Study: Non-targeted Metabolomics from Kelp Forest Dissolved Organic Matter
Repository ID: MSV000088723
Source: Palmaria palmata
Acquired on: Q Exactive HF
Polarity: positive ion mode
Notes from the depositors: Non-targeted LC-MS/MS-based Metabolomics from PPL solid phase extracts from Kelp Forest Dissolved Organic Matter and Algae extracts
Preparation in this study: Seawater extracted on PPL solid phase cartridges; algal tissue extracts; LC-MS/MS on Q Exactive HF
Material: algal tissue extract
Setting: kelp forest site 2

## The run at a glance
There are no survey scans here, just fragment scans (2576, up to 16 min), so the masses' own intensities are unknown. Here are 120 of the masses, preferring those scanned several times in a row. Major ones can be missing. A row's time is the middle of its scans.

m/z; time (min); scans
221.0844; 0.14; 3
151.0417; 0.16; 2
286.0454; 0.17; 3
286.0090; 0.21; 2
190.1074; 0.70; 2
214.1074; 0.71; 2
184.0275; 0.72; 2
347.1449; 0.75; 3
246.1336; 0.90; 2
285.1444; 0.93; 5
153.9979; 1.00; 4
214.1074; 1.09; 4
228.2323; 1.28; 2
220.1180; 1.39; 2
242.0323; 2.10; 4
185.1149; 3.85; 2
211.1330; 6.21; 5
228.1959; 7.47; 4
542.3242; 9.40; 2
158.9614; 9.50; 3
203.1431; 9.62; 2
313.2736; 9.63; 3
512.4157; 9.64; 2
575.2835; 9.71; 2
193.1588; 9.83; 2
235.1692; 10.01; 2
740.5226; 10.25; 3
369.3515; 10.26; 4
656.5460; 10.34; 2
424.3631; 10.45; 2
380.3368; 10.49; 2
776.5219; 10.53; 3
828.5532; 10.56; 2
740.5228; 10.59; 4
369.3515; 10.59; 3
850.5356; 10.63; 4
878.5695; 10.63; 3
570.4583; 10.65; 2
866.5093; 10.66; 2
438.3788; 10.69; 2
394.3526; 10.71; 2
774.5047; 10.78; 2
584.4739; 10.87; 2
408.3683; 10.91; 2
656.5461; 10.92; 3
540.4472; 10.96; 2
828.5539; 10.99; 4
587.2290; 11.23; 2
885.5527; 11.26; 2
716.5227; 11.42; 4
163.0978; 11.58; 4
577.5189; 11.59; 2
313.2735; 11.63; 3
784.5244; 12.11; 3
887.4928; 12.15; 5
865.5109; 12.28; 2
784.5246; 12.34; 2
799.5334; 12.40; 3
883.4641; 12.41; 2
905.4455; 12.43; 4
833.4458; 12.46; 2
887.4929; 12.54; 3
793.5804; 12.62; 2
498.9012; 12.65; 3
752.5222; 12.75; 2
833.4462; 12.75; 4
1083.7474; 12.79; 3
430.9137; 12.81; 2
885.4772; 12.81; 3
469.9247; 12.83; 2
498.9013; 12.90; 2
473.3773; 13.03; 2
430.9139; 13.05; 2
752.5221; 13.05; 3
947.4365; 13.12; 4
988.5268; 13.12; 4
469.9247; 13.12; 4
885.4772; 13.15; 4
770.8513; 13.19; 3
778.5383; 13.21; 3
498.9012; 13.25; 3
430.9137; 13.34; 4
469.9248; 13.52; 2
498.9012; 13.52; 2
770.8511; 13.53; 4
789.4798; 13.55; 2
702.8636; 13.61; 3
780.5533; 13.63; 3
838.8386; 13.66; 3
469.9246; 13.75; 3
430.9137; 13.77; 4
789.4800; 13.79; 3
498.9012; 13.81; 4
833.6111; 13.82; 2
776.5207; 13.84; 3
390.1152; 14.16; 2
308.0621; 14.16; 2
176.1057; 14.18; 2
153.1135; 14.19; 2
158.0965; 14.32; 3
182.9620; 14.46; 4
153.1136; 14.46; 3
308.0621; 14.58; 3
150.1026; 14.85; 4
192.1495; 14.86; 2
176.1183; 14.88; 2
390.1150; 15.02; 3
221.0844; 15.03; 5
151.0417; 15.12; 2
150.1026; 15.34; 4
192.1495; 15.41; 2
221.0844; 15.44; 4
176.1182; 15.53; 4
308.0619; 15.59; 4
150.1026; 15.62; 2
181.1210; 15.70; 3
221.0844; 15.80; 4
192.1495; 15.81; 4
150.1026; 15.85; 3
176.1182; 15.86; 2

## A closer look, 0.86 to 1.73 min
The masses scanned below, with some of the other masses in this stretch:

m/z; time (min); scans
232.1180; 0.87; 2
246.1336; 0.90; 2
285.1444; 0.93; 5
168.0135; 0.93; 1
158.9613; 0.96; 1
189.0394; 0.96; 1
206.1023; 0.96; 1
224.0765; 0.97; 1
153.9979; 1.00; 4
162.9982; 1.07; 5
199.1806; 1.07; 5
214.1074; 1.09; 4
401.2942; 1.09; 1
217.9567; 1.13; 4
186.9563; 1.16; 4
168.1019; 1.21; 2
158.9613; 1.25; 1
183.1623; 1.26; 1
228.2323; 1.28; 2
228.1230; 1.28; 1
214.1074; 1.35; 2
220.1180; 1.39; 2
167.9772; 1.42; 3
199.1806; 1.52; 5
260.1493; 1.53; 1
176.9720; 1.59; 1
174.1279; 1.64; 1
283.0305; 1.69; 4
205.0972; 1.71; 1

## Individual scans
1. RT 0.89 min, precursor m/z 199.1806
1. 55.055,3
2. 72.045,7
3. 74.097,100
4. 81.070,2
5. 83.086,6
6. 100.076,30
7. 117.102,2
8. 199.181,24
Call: Ion C11H23N2O+, likely [M+H]+ of C11H22N2O; structure open. Likely class: Organic carbonic acids and derivatives.
Candidates for C11H22N2O [M+H]+, with the chance of each: 3-cyclohexyl-1,1-diethylurea, CCN(CC)C(=O)NC1CCCCC1 (20%); something else (80%)

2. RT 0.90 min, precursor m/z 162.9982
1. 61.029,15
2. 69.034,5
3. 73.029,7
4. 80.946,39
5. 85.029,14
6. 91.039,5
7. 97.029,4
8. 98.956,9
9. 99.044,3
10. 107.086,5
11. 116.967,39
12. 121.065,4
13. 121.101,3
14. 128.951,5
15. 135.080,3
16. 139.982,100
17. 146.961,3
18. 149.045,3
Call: Likely inorganic or metal-containing ion. A better scan would help confirm this.

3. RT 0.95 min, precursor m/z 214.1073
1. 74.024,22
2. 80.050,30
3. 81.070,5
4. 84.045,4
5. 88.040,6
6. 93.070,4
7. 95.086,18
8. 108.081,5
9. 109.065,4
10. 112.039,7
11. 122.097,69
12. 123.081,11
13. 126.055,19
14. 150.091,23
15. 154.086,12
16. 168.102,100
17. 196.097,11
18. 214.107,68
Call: Putatively kainic acid (C10H15NO4, [M+H]+): C=C(C)C1CNC(C(=O)O)C1CC(=O)O

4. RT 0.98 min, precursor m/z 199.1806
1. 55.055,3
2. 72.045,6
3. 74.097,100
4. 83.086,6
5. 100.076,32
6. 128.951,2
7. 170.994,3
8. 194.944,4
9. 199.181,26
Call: Ion C11H23N2O+, likely [M+H]+ of C11H22N2O; structure open. Likely class: Organic carbonic acids and derivatives.
Candidates for C11H22N2O [M+H]+, with the chance of each: 3-cyclohexyl-1,1-diethylurea, CCN(CC)C(=O)NC1CCCCC1 (20%); something else (80%)

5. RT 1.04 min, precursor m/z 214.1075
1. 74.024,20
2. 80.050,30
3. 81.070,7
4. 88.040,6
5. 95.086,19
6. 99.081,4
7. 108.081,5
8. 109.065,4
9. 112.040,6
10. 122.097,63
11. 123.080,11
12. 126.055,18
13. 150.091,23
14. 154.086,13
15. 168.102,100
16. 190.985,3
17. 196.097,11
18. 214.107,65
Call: Neutral formula C10H15NO4 ([M+H]+); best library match kainic acid, SMILES C=C(C)C1CNC(C(=O)O)C1CC(=O)O.

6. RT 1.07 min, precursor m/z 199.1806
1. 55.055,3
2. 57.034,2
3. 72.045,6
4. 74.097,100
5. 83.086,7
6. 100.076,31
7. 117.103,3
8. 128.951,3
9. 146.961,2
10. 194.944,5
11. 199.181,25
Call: Ion C11H23N2O+, likely [M+H]+ of C11H22N2O; structure open. Likely class: Organic carbonic acids and derivatives.
Candidates for C11H22N2O [M+H]+, with the chance of each: 3-cyclohexyl-1,1-diethylurea, CCN(CC)C(=O)NC1CCCCC1 (20%); something else (80%)

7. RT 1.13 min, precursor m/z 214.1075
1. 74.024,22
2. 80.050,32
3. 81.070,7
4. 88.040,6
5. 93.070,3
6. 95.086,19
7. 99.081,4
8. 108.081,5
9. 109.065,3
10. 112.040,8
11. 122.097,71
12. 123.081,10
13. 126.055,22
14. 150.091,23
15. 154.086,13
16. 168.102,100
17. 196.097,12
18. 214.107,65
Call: Neutral formula C10H15NO4 ([M+H]+); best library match kainic acid, SMILES C=C(C)C1CNC(C(=O)O)C1CC(=O)O. A positional isomer or stereoisomer could give the same spectrum.

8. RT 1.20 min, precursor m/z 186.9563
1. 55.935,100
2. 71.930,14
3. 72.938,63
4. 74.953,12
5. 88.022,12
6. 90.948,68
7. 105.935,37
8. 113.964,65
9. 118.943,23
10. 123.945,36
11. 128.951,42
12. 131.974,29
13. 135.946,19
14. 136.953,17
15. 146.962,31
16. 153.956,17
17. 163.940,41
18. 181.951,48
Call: Likely inorganic or metal-containing ion.

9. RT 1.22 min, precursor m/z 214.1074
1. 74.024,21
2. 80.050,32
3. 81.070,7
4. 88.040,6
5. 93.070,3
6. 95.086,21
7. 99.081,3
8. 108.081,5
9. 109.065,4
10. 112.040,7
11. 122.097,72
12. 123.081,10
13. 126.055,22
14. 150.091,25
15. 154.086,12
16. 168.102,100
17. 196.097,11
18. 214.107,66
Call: Putatively kainic acid (C10H15NO4, [M+H]+): O=C(O)CC1C(C(=C)C)CNC1C(=O)O

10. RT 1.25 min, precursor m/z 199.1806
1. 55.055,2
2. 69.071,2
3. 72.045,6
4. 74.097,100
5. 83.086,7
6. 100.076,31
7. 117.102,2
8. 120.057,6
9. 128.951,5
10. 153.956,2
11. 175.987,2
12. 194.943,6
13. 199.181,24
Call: Ion C11H23N2O+, likely [M+H]+ of C11H22N2O; structure open.
Candidates for C11H22N2O [M+H]+, with the chance of each: 3-cyclohexyl-1,1-diethylurea, CCN(CC)C(=O)NC1CCCCC1 (20%); something else (80%)

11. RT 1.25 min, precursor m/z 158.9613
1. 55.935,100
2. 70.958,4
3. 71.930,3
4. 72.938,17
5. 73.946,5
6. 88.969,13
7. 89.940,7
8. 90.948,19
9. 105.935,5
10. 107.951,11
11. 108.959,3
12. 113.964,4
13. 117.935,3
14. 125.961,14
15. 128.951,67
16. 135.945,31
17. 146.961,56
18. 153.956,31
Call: Likely salt cluster ion.

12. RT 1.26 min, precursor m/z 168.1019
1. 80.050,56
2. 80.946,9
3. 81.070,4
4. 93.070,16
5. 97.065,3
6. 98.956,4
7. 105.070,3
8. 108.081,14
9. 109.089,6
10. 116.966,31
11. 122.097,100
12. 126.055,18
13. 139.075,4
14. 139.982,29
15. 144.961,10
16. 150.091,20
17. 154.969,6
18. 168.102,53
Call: Composition C9H14NO2+; not identified further. May be an in-source fragment.

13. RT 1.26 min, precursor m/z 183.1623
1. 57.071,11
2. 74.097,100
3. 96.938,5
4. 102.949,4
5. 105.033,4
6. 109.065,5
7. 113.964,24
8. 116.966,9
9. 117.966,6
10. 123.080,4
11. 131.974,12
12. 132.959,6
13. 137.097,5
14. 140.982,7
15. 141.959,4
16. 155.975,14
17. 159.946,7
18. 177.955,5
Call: By mass alone: 74.097 C4H12N+.

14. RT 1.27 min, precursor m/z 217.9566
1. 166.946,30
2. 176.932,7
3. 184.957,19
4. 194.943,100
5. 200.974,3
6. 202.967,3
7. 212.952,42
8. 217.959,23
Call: Likely inorganic or metal-containing ion.

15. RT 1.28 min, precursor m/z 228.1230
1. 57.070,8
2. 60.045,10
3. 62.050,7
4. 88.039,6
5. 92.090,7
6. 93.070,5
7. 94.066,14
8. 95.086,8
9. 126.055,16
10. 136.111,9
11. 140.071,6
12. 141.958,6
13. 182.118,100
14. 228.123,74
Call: Ion C11H18NO4+, likely [M+H]+ of C11H17NO4; structure open.

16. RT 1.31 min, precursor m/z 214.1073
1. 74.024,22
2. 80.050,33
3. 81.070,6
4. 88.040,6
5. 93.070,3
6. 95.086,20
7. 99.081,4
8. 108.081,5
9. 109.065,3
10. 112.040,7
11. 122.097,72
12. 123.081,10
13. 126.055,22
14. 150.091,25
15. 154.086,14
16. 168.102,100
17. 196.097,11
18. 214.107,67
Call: [M+H]+ of kainic acid (C10H15NO4); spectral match. C(C(=O)O)C1C(C(=C)C)CNC1C(=O)O

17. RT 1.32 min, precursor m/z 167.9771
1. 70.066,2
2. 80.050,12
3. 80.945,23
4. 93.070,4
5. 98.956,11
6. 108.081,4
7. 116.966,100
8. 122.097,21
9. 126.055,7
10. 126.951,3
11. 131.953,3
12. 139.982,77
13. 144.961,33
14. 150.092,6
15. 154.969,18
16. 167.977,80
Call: Likely inorganic or metal-containing ion.

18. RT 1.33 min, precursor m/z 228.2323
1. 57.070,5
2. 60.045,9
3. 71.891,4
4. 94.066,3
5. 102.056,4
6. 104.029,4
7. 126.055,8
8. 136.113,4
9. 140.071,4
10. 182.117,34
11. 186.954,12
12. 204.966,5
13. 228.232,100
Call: Best ion formula, uncertain: C14H30NO+.

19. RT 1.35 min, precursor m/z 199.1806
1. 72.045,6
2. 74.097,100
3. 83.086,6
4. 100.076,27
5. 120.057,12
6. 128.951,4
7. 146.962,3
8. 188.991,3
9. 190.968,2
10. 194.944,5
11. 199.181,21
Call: Ion C11H23N2O+, likely [M+H]+ of C11H22N2O; structure open. Likely class: Organic carbonic acids and derivatives.
Candidates for C11H22N2O [M+H]+, with the chance of each: 3-cyclohexyl-1,1-diethylurea, CCN(CC)C(=O)NC1CCCCC1 (20%); something else (80%)

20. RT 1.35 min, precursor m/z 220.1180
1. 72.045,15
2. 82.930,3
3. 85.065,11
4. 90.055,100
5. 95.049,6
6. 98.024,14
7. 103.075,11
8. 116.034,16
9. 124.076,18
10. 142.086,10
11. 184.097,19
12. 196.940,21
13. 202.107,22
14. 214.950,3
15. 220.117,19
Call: Level 2: pantothenic acid | C9H17NO5 | [M+H]+ | C(=O)(NCCC(=O)O)C(O)C(C)(C)CO Regioisomers cannot be ruled out by MS2. Compound class: Organooxygen compounds.

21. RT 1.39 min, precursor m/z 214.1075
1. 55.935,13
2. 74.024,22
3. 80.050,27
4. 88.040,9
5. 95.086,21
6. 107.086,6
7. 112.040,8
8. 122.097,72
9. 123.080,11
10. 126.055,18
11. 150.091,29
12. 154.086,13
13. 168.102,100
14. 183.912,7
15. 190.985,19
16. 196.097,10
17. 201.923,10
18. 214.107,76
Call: [M+H]+, C10H15NO4, C=C(C)C1CNC(C(=O)O)C1CC(=O)O, kainic acid [level 2] Stereochemistry is not determined. Belongs to Carboxylic acids and derivatives.

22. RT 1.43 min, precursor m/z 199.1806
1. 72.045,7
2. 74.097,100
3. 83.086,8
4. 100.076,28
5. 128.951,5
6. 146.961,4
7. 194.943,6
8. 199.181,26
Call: Ion C11H23N2O+, likely [M+H]+ of C11H22N2O; structure open. Likely class: Organic carbonic acids and derivatives.
Candidates for C11H22N2O [M+H]+, with the chance of each: 3-cyclohexyl-1,1-diethylurea, CCN(CC)C(=O)NC1CCCCC1 (20%); something else (80%)

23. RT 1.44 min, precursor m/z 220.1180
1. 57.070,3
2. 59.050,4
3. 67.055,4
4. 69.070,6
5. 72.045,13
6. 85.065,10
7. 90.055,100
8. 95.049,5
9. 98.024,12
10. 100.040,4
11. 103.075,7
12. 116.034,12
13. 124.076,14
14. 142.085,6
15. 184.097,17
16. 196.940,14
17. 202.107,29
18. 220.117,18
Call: C9H17NO5, seen as [M+H]+. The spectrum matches pantothenic acid, C(CC(=O)O)NC(=O)C(O)C(C)(C)CO (MSI level 2). Regioisomers cannot be ruled out by MS2.

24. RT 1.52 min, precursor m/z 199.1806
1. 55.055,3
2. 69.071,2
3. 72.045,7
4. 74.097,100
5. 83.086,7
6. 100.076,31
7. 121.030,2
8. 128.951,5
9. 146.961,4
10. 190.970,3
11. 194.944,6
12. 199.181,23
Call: Ion C11H23N2O+, likely [M+H]+ of C11H22N2O; structure open. Likely class: Organic carbonic acids and derivatives.
Candidates for C11H22N2O [M+H]+, with the chance of each: 3-cyclohexyl-1,1-diethylurea, CCN(CC)C(=O)NC1CCCCC1 (20%); something else (80%)

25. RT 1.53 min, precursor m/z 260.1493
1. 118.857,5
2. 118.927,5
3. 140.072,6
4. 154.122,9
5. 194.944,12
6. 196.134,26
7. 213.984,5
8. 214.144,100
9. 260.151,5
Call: Ion C12H22NO5+, likely [M+H]+ of C12H21NO5; structure open. Likely class: Carboxylic acids and derivatives.

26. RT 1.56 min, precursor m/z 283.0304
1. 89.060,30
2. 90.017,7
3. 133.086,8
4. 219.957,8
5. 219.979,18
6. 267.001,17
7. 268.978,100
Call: Likely inorganic or metal-containing ion. A better scan would help confirm this.

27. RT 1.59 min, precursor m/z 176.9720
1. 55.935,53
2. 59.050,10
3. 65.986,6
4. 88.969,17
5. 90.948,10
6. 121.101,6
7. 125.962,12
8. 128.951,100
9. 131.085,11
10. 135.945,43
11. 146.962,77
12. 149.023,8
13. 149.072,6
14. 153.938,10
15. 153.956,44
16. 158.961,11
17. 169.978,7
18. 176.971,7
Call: Likely inorganic or metal-containing ion.

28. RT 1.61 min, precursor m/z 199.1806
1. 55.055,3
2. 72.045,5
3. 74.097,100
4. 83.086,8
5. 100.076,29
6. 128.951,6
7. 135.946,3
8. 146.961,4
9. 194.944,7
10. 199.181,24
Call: Ion C11H23N2O+, likely [M+H]+ of C11H22N2O; structure open. Likely class: Organic carbonic acids and derivatives.
Candidates for C11H22N2O [M+H]+, with the chance of each: 3-cyclohexyl-1,1-diethylurea, CCN(CC)C(=O)NC1CCCCC1 (20%); something else (80%)

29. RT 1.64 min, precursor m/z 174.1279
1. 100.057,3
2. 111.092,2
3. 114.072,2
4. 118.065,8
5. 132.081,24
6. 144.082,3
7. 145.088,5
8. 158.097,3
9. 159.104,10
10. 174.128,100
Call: Losses from the precursor: C3H6 to 132.081, C4H8 to 118.065. [M+H]+ of C12H15N; best candidate, uncertain: 2,2,4-Trimethyl-1,2-dihydroquinoline, CC1=CC(C)(C)Nc2ccccc21. Likely class: Quinolines and derivatives.
Candidates for C12H15N [M+H]+, with the chance of each: 2,2,4-Trimethyl-1,2-dihydroquinoline, CC1=CC(C)(C)Nc2ccccc21 (58%); something else (42%)

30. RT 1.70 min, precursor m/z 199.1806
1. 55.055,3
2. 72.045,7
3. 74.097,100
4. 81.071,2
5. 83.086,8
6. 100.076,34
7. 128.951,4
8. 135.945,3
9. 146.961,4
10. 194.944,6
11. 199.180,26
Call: Ion C11H23N2O+, likely [M+H]+ of C11H22N2O; structure open. Likely class: Organic carbonic acids and derivatives.
Candidates for C11H22N2O [M+H]+, with the chance of each: 3-cyclohexyl-1,1-diethylurea, CCN(CC)C(=O)NC1CCCCC1 (20%); something else (80%)

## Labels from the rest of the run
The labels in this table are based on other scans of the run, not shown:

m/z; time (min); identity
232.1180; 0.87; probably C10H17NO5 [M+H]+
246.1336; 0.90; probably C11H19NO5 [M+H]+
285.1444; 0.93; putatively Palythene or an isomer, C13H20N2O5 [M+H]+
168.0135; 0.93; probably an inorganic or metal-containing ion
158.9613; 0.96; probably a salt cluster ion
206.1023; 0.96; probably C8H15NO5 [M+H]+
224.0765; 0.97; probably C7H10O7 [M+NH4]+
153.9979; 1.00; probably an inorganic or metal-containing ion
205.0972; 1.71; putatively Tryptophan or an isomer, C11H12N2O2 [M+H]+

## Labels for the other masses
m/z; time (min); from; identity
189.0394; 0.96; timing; probably [M+H-H2O]+ of the molecule that gives 224.0765 (C7H10O7)
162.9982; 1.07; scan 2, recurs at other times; probably an inorganic or metal-containing ion (perhaps background, or a peak's tail)
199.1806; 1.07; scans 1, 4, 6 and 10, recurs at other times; probably C11H22N2O [M+H]+ (perhaps background, or a peak's tail)
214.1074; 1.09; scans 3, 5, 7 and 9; putatively kainic acid, C10H15NO4 [M+H]+
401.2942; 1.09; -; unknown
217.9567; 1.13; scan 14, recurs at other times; probably an inorganic or metal-containing ion (perhaps background, or a peak's tail)
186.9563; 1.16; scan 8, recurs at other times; probably an inorganic or metal-containing ion (perhaps background, or a peak's tail)
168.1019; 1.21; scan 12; C9H14NO2+
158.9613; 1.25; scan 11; probably a salt cluster ion
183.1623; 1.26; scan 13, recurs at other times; unknown (perhaps background, or a peak's tail)
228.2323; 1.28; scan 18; tentatively C14H30NO+
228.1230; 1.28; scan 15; probably C11H17NO4 [M+H]+
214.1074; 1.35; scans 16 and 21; putatively kainic acid, C10H15NO4 [M+H]+
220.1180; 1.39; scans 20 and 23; putatively pantothenic acid, C9H17NO5 [M+H]+
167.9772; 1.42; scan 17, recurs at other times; probably an inorganic or metal-containing ion (perhaps background, or a peak's tail)
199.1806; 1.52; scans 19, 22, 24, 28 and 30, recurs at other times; probably C11H22N2O [M+H]+ (perhaps background, or a peak's tail)
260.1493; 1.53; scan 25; probably C12H21NO5 [M+H]+
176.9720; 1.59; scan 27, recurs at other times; probably an inorganic or metal-containing ion (perhaps background, or a peak's tail)
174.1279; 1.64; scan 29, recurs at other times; tentatively 2,2,4-Trimethyl-1,2-dihydroquinoline, C12H15N [M+H]+, usually a lab contaminant (perhaps background, or a peak's tail)
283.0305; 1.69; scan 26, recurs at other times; probably an inorganic or metal-containing ion (perhaps background, or a peak's tail)

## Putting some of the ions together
- At 0.97 min, 2 masses probably come from one molecule, C7H10O7: 224.0765 [M+NH4]+ and 189.0394 [M+H-H2O]+.